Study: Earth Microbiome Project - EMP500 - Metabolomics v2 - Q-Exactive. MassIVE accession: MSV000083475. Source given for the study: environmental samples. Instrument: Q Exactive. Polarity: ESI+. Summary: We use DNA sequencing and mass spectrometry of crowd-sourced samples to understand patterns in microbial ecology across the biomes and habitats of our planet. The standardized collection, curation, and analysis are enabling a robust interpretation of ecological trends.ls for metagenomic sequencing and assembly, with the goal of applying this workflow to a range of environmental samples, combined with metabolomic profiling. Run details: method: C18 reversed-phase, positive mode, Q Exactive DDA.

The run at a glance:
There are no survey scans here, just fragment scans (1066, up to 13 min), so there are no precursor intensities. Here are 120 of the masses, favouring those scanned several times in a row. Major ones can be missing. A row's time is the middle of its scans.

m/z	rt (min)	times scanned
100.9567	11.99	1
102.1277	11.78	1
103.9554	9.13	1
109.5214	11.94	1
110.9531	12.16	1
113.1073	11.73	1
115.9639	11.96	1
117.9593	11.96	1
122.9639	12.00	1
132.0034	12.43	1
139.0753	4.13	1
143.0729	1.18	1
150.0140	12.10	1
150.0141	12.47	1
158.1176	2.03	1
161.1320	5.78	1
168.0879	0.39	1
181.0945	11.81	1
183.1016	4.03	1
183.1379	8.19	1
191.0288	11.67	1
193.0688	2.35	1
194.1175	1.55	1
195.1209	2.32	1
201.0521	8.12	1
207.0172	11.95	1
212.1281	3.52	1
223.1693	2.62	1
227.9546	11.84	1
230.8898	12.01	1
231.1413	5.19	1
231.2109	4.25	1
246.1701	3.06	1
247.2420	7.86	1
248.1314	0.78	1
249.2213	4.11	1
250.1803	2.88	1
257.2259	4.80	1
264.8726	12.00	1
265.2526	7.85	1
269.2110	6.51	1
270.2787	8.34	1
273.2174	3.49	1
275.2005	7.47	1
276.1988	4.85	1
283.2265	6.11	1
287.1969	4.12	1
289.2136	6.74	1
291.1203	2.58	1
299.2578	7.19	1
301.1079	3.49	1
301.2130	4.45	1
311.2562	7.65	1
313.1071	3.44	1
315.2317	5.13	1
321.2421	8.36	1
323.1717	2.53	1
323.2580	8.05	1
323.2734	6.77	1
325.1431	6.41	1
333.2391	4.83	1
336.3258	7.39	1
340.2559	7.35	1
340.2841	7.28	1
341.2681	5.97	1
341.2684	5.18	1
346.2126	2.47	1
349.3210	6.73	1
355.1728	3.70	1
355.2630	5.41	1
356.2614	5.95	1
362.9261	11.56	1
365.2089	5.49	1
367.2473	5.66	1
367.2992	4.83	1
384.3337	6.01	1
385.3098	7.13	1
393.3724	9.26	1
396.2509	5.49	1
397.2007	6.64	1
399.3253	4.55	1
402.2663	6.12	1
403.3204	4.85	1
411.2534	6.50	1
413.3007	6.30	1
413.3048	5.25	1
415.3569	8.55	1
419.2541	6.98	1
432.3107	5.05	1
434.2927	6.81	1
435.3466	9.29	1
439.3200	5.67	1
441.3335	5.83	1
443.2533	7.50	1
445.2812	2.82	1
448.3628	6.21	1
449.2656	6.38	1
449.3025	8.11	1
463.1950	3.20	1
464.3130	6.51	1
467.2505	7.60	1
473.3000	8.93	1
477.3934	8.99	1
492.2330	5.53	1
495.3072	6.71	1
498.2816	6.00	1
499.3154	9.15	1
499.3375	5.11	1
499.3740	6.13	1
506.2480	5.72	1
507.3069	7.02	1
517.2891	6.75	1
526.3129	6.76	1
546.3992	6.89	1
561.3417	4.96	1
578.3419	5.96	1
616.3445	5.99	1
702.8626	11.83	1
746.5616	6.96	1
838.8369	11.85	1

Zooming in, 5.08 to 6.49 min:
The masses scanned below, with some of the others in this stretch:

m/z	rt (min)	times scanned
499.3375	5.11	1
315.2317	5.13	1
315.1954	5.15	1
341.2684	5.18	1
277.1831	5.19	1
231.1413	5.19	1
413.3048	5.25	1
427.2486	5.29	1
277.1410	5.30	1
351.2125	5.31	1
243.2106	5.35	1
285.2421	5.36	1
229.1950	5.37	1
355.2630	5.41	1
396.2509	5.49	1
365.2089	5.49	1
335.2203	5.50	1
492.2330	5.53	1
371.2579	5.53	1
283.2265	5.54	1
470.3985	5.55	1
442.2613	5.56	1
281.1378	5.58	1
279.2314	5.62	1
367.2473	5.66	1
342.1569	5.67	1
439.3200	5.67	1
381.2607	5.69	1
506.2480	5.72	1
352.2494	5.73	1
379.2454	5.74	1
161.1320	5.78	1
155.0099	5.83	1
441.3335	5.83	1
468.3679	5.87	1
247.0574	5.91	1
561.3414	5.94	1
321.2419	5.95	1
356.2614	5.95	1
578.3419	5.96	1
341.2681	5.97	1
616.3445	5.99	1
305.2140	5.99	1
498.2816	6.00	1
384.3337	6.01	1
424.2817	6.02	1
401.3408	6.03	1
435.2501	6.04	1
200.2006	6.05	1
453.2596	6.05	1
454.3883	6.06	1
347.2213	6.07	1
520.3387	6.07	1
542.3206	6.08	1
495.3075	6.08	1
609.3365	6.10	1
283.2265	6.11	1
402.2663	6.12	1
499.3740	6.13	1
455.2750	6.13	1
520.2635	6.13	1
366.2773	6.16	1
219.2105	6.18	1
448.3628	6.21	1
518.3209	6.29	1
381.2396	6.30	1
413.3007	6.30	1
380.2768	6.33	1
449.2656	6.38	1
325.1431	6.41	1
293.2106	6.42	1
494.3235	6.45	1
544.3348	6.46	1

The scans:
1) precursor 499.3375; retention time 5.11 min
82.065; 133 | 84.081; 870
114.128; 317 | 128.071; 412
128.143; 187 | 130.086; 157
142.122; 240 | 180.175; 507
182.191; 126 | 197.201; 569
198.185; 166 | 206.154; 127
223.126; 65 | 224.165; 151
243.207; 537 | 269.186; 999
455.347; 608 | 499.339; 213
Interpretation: Best ion formula, uncertain: C26H47N2O7+.
Annotated peaks:
82.065: C5H8N+
84.081: C5H10N+
114.128: C7H16N+
128.071: C6H10NO2+
128.143: C8H18N+
130.086: C6H12NO2+
142.122: C8H16NO+
180.175: C12H22N+
182.191: C12H24N+
197.201: C12H25N2+
198.185: C12H24NO+
206.154: C13H20NO+
224.165: C13H22NO2+
243.207: C13H27N2O2+
269.186: C14H25N2O3+
455.347: C25H47N2O5+ (loss of CO2)
499.339: C26H47N2O7+ precursor

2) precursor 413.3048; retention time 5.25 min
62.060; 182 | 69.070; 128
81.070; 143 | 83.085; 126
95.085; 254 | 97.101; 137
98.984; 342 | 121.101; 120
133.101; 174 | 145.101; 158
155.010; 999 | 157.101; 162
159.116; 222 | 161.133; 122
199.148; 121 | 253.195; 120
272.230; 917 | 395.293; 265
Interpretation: Best ion formula, uncertain: C27H41O3+.

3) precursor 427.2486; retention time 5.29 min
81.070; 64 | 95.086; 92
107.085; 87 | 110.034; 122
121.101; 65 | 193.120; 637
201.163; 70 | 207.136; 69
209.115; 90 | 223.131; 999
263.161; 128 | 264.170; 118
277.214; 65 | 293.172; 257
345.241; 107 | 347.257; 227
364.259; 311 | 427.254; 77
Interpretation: Best ion formula, uncertain: C26H35O5+. This scan alone may not settle the call. Some main peaks are unassigned, so the spectrum may be mixed.

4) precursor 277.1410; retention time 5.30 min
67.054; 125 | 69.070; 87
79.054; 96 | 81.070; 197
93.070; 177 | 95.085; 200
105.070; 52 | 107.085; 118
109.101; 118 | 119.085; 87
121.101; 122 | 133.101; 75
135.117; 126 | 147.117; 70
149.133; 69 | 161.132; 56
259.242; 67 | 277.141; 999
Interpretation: Ion C14H22NaO4+, likely [M+Na]+ of C14H22O4; structure open.
Annotated peaks:
67.054: C5H7+
69.070: C5H9+
79.054: C6H7+
81.070: C6H9+
93.070: C7H9+
95.085: C7H11+
105.070: C8H9+
107.085: C8H11+
109.101: C8H13+
119.085: C9H11+
121.101: C9H13+
133.101: C10H13+
135.117: C10H15+
147.117: C11H15+
149.133: C11H17+
161.132: C12H17+
277.141: C14H22NaO4+ precursor

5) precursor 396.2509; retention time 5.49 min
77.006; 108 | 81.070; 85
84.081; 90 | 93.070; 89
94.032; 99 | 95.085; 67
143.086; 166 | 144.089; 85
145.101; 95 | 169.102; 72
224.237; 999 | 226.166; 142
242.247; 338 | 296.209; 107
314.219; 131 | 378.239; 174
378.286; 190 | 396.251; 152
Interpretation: Best ion formula, uncertain: C18H39NO6P+.
Annotated peaks:
81.070: C6H9+
84.081: C5H10N+
93.070: C7H9+
95.085: C7H11+
143.086: C11H11+
145.101: C11H13+
169.102: C13H13+
224.237: C15H30N+
242.247: C15H32NO+
378.239: C18H37NO5P+ (loss of H2O)
396.251: C18H39NO6P+ precursor

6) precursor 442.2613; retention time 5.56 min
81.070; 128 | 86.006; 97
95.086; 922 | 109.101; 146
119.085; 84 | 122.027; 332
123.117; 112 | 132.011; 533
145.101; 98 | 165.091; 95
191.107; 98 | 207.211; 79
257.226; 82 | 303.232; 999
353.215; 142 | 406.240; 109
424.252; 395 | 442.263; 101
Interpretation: Ion C23H40NO5S+, likely [M+H]+ of C23H39NO5S; structure open.
Annotated peaks:
81.070: C6H9+
86.006: C3H4NS+
95.086: C7H11+
109.101: C8H13+
119.085: C9H11+
122.027: C3H8NO2S+
123.117: C9H15+
132.011: C4H6NO2S+
145.101: C11H13+
165.091: C10H13O2+
191.107: C12H15O2+
207.211: C15H27+
257.226: C19H29+
303.232: C20H31O2+
353.215: C20H33O3S+ (loss of C3H7NO2)
406.240: C23H36NO3S+ (loss of 2 H2O)
424.252: C23H38NO4S+ (loss of H2O)
442.263: C23H40NO5S+ precursor

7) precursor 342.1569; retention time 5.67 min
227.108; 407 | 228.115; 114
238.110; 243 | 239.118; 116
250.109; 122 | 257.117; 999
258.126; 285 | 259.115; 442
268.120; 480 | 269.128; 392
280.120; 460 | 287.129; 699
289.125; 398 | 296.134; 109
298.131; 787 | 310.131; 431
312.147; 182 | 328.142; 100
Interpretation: Precursor loses CH2O to 312.147, CH4O to 310.131. Formula: undetermined. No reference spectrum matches.

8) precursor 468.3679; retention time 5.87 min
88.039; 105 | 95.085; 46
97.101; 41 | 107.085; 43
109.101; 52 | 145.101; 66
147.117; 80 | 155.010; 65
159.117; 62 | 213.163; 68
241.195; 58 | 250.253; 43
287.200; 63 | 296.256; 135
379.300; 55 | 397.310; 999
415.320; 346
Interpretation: Composition C27H50NO5+; not identified further.
Annotated peaks:
95.085: C7H11+
97.101: C7H13+
107.085: C8H11+
109.101: C8H13+
145.101: C11H13+
147.117: C11H15+
159.117: C12H15+
213.163: C16H21+
241.195: C18H25+
250.253: C17H32N+
379.300: C27H39O+
397.310: C27H41O2+
415.320: C27H43O3+ (loss of 2 H2O + NH3)

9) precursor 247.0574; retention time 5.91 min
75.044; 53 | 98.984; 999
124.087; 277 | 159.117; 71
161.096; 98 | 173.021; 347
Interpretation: Composition C6H16O8P+; not identified further. This ion alone may not settle the call.
Annotated peaks:
75.044: C3H7O2+
98.984: H4O4P+
173.021: C3H10O6P+ (loss of C3H6O2)

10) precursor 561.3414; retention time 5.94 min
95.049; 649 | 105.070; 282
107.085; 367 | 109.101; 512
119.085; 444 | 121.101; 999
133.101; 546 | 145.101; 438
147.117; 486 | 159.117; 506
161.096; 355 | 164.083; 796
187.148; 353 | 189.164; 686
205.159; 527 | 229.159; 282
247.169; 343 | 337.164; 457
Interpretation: Composition C32H49O8+; not identified further.
Structure candidates, most likely first:
Cochlioquinol iii, CCC(C)C(O)C(C)C1=C(CC(C)=O)C(=O)C2=C(OC3(C)CCC4OC(C(C)(C)O)CCC4(C)C3C2O)C1(O)OC as [M+H-H2O]+ 8%
CC(=O)OC1CC2C3(C)CCC(OC(=O)CC(=O)O)C(C)(C)C3CCC2(C)C2(C)CCC(C3(C)CCC(=O)O3)C12 as [M+H]+ 3%
something else 89%
Annotated peaks:
95.049: C6H7O+
105.070: C8H9+
107.085: C8H11+
109.101: C8H13+
119.085: C9H11+
121.101: C9H13+
133.101: C10H13+
145.101: C11H13+
147.117: C11H15+
159.117: C12H15+
161.096: C11H13O+
164.083: C10H12O2+•
187.148: C14H19+
189.164: C14H21+
205.159: C14H21O+
229.159: C16H21O+
247.169: C16H23O2+
337.164: C18H25O6+

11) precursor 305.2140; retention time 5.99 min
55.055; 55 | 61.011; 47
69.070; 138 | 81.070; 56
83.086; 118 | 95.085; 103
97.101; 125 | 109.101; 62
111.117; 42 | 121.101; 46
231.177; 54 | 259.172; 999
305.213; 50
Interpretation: Ion C16H33O3S+, likely [M+H]+ of C16H32O3S; structure open.
Annotated peaks:
55.055: C4H7+
61.011: C2H5S+
69.070: C5H9+
81.070: C6H9+
83.086: C6H11+
95.085: C7H11+
97.101: C7H13+
109.101: C8H13+
111.117: C8H15+
121.101: C9H13+
231.177: C13H27OS+ (loss of C3H6O2)
259.172: C14H27O2S+ (loss of C2H6O)
305.213: C16H33O3S+ precursor

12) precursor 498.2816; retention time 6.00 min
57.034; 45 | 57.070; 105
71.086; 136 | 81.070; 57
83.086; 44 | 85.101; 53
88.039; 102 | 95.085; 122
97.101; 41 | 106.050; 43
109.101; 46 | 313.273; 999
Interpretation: Probably LPS 16:0, C22H44NO9P, as [M+H]+.
Annotated peaks:
57.034: C3H5O+
57.070: C4H9+
71.086: C5H11+
81.070: C6H9+
83.086: C6H11+
85.101: C6H13+
88.039: C3H6NO2+
95.085: C7H11+
97.101: C7H13+
106.050: C3H8NO3+
109.101: C8H13+
313.273: C19H37O3+

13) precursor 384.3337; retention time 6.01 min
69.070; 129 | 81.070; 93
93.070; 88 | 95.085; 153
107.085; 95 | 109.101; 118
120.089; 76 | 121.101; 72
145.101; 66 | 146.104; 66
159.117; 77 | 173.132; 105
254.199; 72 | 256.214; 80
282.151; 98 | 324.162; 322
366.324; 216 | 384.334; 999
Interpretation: Composition C27H43O+; not identified further. What was isolated is the M+1 isotope of that ion.

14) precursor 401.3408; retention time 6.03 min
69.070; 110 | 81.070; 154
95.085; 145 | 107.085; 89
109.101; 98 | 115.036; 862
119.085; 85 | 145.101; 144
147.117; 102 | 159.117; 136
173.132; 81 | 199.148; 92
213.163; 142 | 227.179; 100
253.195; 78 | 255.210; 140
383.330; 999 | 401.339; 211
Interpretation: Tentatively 5beta-cholestane-3alpha,7alpha,12alpha,26-tetrol, CC(CO)CCCC(C)C1CCC2C3C(O)CC4CC(O)CCC4(C)C3CC(O)C12C or a related isomer (C27H48O4, [M+H-2H2O]+).
Structure candidates for C27H48O4 [M+H-2H2O]+, most likely first:
5beta-cholestane-3alpha,7alpha,12alpha,26-tetrol, CC(CO)CCCC(C)C1CCC2C3C(O)CC4CC(O)CCC4(C)C3CC(O)C12C 46%
something else 54%
Annotated peaks:
69.070: C5H9+
81.070: C6H9+
95.085: C7H11+
107.085: C8H11+
109.101: C8H13+
119.085: C9H11+
145.101: C11H13+
147.117: C11H15+
159.117: C12H15+
173.132: C13H17+
199.148: C15H19+
213.163: C16H21+
227.179: C17H23+
255.210: C19H27+
383.330: C27H43O+ (loss of H2O)
401.339: C27H45O2+ precursor

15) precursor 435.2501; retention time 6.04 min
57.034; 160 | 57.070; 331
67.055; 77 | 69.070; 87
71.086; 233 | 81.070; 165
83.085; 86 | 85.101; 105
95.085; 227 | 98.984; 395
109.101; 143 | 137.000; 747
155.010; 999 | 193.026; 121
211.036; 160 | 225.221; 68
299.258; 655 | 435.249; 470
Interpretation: Tentatively the lipid LPG 15:0 (C21H43O9P, [M+H-2H2O]+).
Annotated peaks:
57.034: C3H5O+
57.070: C4H9+
67.055: C5H7+
69.070: C5H9+
71.086: C5H11+
81.070: C6H9+
83.085: C6H11+
85.101: C6H13+
95.085: C7H11+
98.984: H4O4P+
109.101: C8H13+
137.000: C3H6O4P+
155.010: C3H8O5P+
193.026: C6H10O5P+
211.036: C6H12O6P+
225.221: C15H29O+
299.258: C18H35O3+
435.249: C21H40O7P+ precursor

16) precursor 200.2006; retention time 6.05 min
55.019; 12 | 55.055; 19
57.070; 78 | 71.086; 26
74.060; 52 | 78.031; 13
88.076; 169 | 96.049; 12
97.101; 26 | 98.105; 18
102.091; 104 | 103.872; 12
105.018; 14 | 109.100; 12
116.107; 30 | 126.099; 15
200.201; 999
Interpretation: Likely Dodecanamide, CCCCCCCCCCCC(N)=O or a close isomer (C12H25NO, [M+H]+).
Annotated peaks:
55.019: C3H3O+
55.055: C4H7+
57.070: C4H9+
71.086: C5H11+
74.060: C3H8NO+
88.076: C4H10NO+
97.101: C7H13+
102.091: C5H12NO+ (loss of C7H14)
109.100: C8H13+
116.107: C6H14NO+ (loss of C6H12)
200.201: C12H26NO+ precursor

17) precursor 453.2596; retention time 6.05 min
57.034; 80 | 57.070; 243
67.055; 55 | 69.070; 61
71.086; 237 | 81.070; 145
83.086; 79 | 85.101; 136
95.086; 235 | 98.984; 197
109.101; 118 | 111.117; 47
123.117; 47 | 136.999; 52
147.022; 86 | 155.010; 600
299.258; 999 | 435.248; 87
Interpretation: Elutes with scan 15, and the two masses fit one molecule, C21H43O9P, as [M+H-2H2O]+ there and [M+H-H2O]+ here. So this ion is probably C21H42O8P+.
Annotated peaks:
57.034: C3H5O+
57.070: C4H9+
67.055: C5H7+
69.070: C5H9+
71.086: C5H11+
81.070: C6H9+
83.086: C6H11+
85.101: C6H13+
95.086: C7H11+
98.984: H4O4P+
109.101: C8H13+
111.117: C8H15+
123.117: C9H15+
136.999: C3H6O4P+
155.010: C3H8O5P+
299.258: C18H35O3+

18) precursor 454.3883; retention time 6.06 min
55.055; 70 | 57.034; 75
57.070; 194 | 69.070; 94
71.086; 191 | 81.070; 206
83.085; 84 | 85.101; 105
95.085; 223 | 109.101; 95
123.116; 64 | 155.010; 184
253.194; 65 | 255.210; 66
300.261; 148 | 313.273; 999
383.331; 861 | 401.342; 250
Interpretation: Appears at about the same time as scan 14, and together they fit one molecule, C27H48O4, as [M+H-2H2O]+ there and [M+NH4]+ here. Likely 5beta-cholestane-3alpha,7alpha,12alpha,26-tetrol, CC(CO)CCCC(C)C1CCC2C3C(O)CC4CC(O)CCC4(C)C3CC(O)C12C or a close isomer (C27H48O4, [M+NH4]+). This scan alone may not settle the call.
Structure candidates for C27H48O4 [M+NH4]+, most likely first:
5beta-cholestane-3alpha,7alpha,12alpha,26-tetrol, CC(CO)CCCC(C)C1CCC2C3C(O)CC4CC(O)CCC4(C)C3CC(O)C12C 22%
Cholestane-3,7,12,25-tetrol, CC(CCCC(C)(C)O)C1CCC2C3C(O)CC4CC(O)CCC4(C)C3CC(O)C12C 9%
5alpha-Cholestane-3alpha,7alpha,16alpha,26-tetrol, CC(CO)CCCC(C)C1C(O)CC2C3C(O)CC4CC(O)CCC4(C)C3CCC21C 5%
5beta-Cholestane-3alpha,7alpha,12alpha,23-tetrol, CC(C)CC(O)CC(C)C1CCC2C3C(O)CC4CC(O)CCC4(C)C3CC(O)C12C 4%
5beta-cholestane-3alpha,7alpha,12alpha,24-tetrol, CC(C)C(O)CCC(C)C1CCC2C3C(O)CC4CC(O)CCC4(C)C3CC(O)C12C 4%
something else 56%
Annotated peaks:
55.055: C4H7+
57.034: C3H5O+
57.070: C4H9+
69.070: C5H9+
71.086: C5H11+
81.070: C6H9+
83.085: C6H11+
85.101: C6H13+
95.085: C7H11+
109.101: C8H13+
123.116: C9H15+
313.273: C19H37O3+
383.331: C27H43O+
401.342: C27H45O2+ (loss of 2 H2O + NH3)

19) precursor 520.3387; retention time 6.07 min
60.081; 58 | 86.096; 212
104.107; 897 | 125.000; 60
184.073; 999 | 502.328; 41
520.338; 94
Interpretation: lysophosphatidylcholine; LPC 18:2; C26H50NO7P; [M+H]+.
Annotated peaks:
60.081: C3H10N+
86.096: C5H12N+
104.107: C5H14NO+
125.000: C2H6O4P+
184.073: C5H15NO4P+
502.328: C26H49NO6P+ (loss of H2O)
520.338: C26H51NO7P+ precursor

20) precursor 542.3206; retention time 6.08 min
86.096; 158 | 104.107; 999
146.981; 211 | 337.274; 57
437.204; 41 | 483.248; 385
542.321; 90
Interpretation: Appears at about the same time as scan 19, and together they fit one molecule, C26H50NO7P, as [M+H]+ there and [M+Na]+ here. So this ion is probably C26H50NNaO7P+.
Annotated peaks:
86.096: C5H12N+
104.107: C5H14NO+
146.981: C2H5NaO4P+
337.274: C21H37O3+
483.248: C23H41NaO7P+ (loss of C3H9N)
542.321: C26H50NNaO7P+ precursor

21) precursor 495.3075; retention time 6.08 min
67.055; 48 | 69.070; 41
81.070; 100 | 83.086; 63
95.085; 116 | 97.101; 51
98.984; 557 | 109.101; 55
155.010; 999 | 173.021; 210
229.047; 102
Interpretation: Ion C24H48O8P+, likely [M+H]+ of C24H47O8P; structure open.
Annotated peaks:
67.055: C5H7+
69.070: C5H9+
81.070: C6H9+
83.086: C6H11+
95.085: C7H11+
97.101: C7H13+
98.984: H4O4P+
109.101: C8H13+
155.010: C3H8O5P+
173.021: C3H10O6P+
229.047: C6H14O7P+

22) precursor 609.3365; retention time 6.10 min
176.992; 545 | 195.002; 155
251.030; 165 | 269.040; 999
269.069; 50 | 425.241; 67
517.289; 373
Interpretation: Best ion formula, uncertain: C27H55NaO11P+.
Structure candidates for C27H55O11P [M+Na]+, most likely first:
CCCCCCCCCCCCCCCCCC(=O)OCC(O)COP(=O)(OCC(O)CO)OCC(O)CO (in silico) 15%
something else 85%
Annotated peaks:
176.992: C3H7NaO5P+
195.002: C3H9NaO6P+
251.030: C6H13NaO7P+
269.040: C6H15NaO8P+
517.289: C24H47NaO8P+ (loss of C3H8O3)

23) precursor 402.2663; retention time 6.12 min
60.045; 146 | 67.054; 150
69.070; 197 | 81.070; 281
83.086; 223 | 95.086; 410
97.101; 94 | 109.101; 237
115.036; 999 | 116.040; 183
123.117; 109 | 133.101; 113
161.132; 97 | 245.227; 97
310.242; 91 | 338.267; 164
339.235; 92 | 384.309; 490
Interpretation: Ion C21H40NO4S+, likely [M+H]+ of C21H39NO4S; structure open.
Structure candidates for C21H39NO4S [M+H]+, most likely first:
4-(2-amino-2-carboxyethyl)sulfanyloctadec-5-enoic acid, CCCCCCCCCCCCC=CC(CCC(=O)O)SCC(N)C(=O)O 27%
CCCCCCCCCCCCCC=CC(CC(=O)O)SCC(N)C(=O)O (in silico) 5%
something else 68%
Annotated peaks:
60.045: C2H6NO+
67.054: C5H7+
69.070: C5H9+
81.070: C6H9+
83.086: C6H11+
95.086: C7H11+
97.101: C7H13+
109.101: C8H13+
123.117: C9H15+
133.101: C10H13+
161.132: C12H17+
245.227: C18H29+
339.235: C20H35O2S+ (loss of CH5NO2)

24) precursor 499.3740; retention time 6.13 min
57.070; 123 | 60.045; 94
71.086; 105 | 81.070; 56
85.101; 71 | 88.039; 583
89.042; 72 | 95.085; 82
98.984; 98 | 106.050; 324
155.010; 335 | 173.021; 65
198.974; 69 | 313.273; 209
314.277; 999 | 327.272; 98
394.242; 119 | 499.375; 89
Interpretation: Low-mass fragments fit 106.050 C3H8NO3+, 95.085 C7H11+, 88.039 C3H6NO2+, 85.101 C6H13+, 81.070 C6H9+, 71.086 C5H11+, 60.045 C2H6NO+, 57.070 C4H9+. Formula: undetermined. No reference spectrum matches.

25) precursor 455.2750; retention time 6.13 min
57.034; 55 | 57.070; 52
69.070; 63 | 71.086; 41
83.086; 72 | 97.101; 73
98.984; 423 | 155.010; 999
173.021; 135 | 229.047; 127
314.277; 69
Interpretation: Tentatively the lipid LPG O-15:1 (C21H43O8P, [M+H]+).
Annotated peaks:
57.034: C3H5O+
57.070: C4H9+
69.070: C5H9+
71.086: C5H11+
83.086: C6H11+
97.101: C7H13+
98.984: H4O4P+
155.010: C3H8O5P+
173.021: C3H10O6P+
229.047: C6H14O7P+

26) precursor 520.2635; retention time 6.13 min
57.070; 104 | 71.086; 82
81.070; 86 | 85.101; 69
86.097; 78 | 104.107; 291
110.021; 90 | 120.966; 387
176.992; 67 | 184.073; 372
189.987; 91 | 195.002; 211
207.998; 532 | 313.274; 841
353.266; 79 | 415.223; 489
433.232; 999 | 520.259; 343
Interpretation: Tentatively the lipid LPS 16:0 (C22H44NO9P, [M+Na]+).
Annotated peaks:
57.070: C4H9+
71.086: C5H11+
81.070: C6H9+
85.101: C6H13+
86.097: C5H12N+
104.107: C5H14NO+
110.021: C3H5NNaO2+
176.992: C3H7NaO5P+
189.987: C3H6NNaO5P+
195.002: C3H9NaO6P+
207.998: C3H8NNaO6P+
313.274: C19H37O3+
353.266: C19H38NaO4+
433.232: C19H39NaO7P+ (loss of C3H5NO2)
520.259: C22H44NNaO9P+ precursor

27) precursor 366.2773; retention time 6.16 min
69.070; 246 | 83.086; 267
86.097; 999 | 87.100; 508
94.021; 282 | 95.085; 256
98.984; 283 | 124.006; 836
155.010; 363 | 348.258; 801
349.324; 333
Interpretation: Low-mass fragments fit 95.085 C7H11+, 86.097 C5H12N+, 83.086 C6H11+, 69.070 C5H9+. Formula: undetermined. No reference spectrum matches.

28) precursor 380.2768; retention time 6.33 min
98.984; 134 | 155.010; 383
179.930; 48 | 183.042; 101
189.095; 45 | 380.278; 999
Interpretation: Composition C20H39NNaO4+; not identified further. This ion alone may not settle the call.

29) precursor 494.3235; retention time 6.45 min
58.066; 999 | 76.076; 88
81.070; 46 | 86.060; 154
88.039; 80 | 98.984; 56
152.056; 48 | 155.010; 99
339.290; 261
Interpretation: Ion C24H49NO7P+, likely [M+H]+ of C24H48NO7P; structure open.
Structure candidates for C24H48NO7P [M+H]+, most likely first:
CCCCCCCCC=CCCCCCCCC(=O)OCC(O)COP(=O)(O)OCCNC (in silico) 19%
something else 81%
Annotated peaks:
58.066: C3H8N+
76.076: C3H10NO+
81.070: C6H9+
86.060: C4H8NO+
88.039: C3H6NO2+
98.984: H4O4P+
155.010: C3H8O5P+
339.290: C21H39O3+

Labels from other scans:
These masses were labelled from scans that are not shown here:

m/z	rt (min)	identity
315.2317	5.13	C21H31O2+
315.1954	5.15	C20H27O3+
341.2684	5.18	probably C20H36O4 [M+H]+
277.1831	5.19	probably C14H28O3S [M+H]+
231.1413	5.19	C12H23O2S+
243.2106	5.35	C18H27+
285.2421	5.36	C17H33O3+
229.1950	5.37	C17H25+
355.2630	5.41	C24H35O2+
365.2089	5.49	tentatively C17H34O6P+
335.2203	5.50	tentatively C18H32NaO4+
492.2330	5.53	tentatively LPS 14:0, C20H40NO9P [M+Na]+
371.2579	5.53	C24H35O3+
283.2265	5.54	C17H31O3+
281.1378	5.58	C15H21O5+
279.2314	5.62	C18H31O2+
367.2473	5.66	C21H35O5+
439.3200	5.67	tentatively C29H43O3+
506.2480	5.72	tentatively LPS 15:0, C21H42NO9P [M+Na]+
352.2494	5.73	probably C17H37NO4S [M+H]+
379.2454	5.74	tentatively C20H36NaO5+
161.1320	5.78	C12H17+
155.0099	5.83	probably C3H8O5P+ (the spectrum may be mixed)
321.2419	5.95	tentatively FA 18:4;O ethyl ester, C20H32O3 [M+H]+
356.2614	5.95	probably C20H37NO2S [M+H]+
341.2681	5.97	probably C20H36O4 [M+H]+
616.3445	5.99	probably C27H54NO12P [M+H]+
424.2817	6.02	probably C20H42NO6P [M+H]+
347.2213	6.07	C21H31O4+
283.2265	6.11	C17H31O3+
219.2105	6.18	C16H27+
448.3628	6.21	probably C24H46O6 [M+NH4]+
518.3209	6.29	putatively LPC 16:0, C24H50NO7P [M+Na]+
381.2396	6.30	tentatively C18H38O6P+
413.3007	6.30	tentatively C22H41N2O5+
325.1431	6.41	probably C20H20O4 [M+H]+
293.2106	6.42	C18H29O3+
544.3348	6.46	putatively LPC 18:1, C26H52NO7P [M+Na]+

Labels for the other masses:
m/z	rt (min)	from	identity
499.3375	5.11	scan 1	tentatively C26H47N2O7+
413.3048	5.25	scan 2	tentatively C27H41O3+
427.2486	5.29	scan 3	tentatively C26H35O5+ (the spectrum may be mixed)
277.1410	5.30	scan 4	probably C14H22O4 [M+Na]+
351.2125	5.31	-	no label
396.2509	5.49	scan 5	tentatively C18H39NO6P+
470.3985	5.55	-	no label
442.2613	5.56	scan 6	probably C23H39NO5S [M+H]+
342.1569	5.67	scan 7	no label
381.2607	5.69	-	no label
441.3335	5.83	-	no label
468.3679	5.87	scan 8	C27H50NO5+
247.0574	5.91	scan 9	probably C6H16O8P+
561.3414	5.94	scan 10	C32H49O8+
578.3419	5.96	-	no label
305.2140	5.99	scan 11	probably C16H32O3S [M+H]+
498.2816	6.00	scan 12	likely LPS 16:0, C22H44NO9P [M+H]+
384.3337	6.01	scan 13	perhaps an isotope peak of C27H43O+
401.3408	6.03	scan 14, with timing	probably [M+H-2H2O]+ of the molecule that gives 454.3883 (C27H48O4)
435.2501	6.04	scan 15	tentatively LPG 15:0, C21H43O9P [M+H-2H2O]+
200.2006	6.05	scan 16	likely Dodecanamide or an isomer, C12H25NO [M+H]+, usually a lab contaminant
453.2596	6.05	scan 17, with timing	probably [M+H-H2O]+ of the molecule that gives 435.2501 (tentatively LPG 15:0)
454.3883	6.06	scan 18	likely 5beta-cholestane-3alpha,7alpha,12alpha,26-tetrol or an isomer, C27H48O4 [M+NH4]+
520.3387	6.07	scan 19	LPC 18:2, C26H50NO7P [M+H]+
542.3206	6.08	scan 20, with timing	probably [M+Na]+ of the molecule that gives 520.3387 (LPC 18:2)
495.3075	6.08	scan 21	probably C24H47O8P [M+H]+
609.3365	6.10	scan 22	tentatively C27H55NaO11P+
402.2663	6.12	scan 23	probably C21H39NO4S [M+H]+
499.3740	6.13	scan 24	no label
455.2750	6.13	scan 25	tentatively LPG O-15:1, C21H43O8P [M+H]+
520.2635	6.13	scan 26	tentatively LPS 16:0, C22H44NO9P [M+Na]+
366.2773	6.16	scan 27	no label
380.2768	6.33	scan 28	probably C20H39NNaO4+
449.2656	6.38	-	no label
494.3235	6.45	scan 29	probably C24H48NO7P [M+H]+

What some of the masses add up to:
- At 6.04 min, 2 masses probably come from one molecule, tentatively LPG 15:0 (C21H43O9P): 435.2501 [M+H-2H2O]+ and 453.2596 [M+H-H2O]+.
- At 6.06 min, 2 masses probably come from one molecule, likely 5beta-cholestane-3alpha,7alpha,12alpha,26-tetrol or an isomer (C27H48O4): 454.3883 [M+NH4]+ and 401.3408 [M+H-2H2O]+.
- At 6.07 min, 2 masses probably come from one molecule, LPC 18:2 (C26H50NO7P): 520.3387 [M+H]+ and 542.3206 [M+Na]+.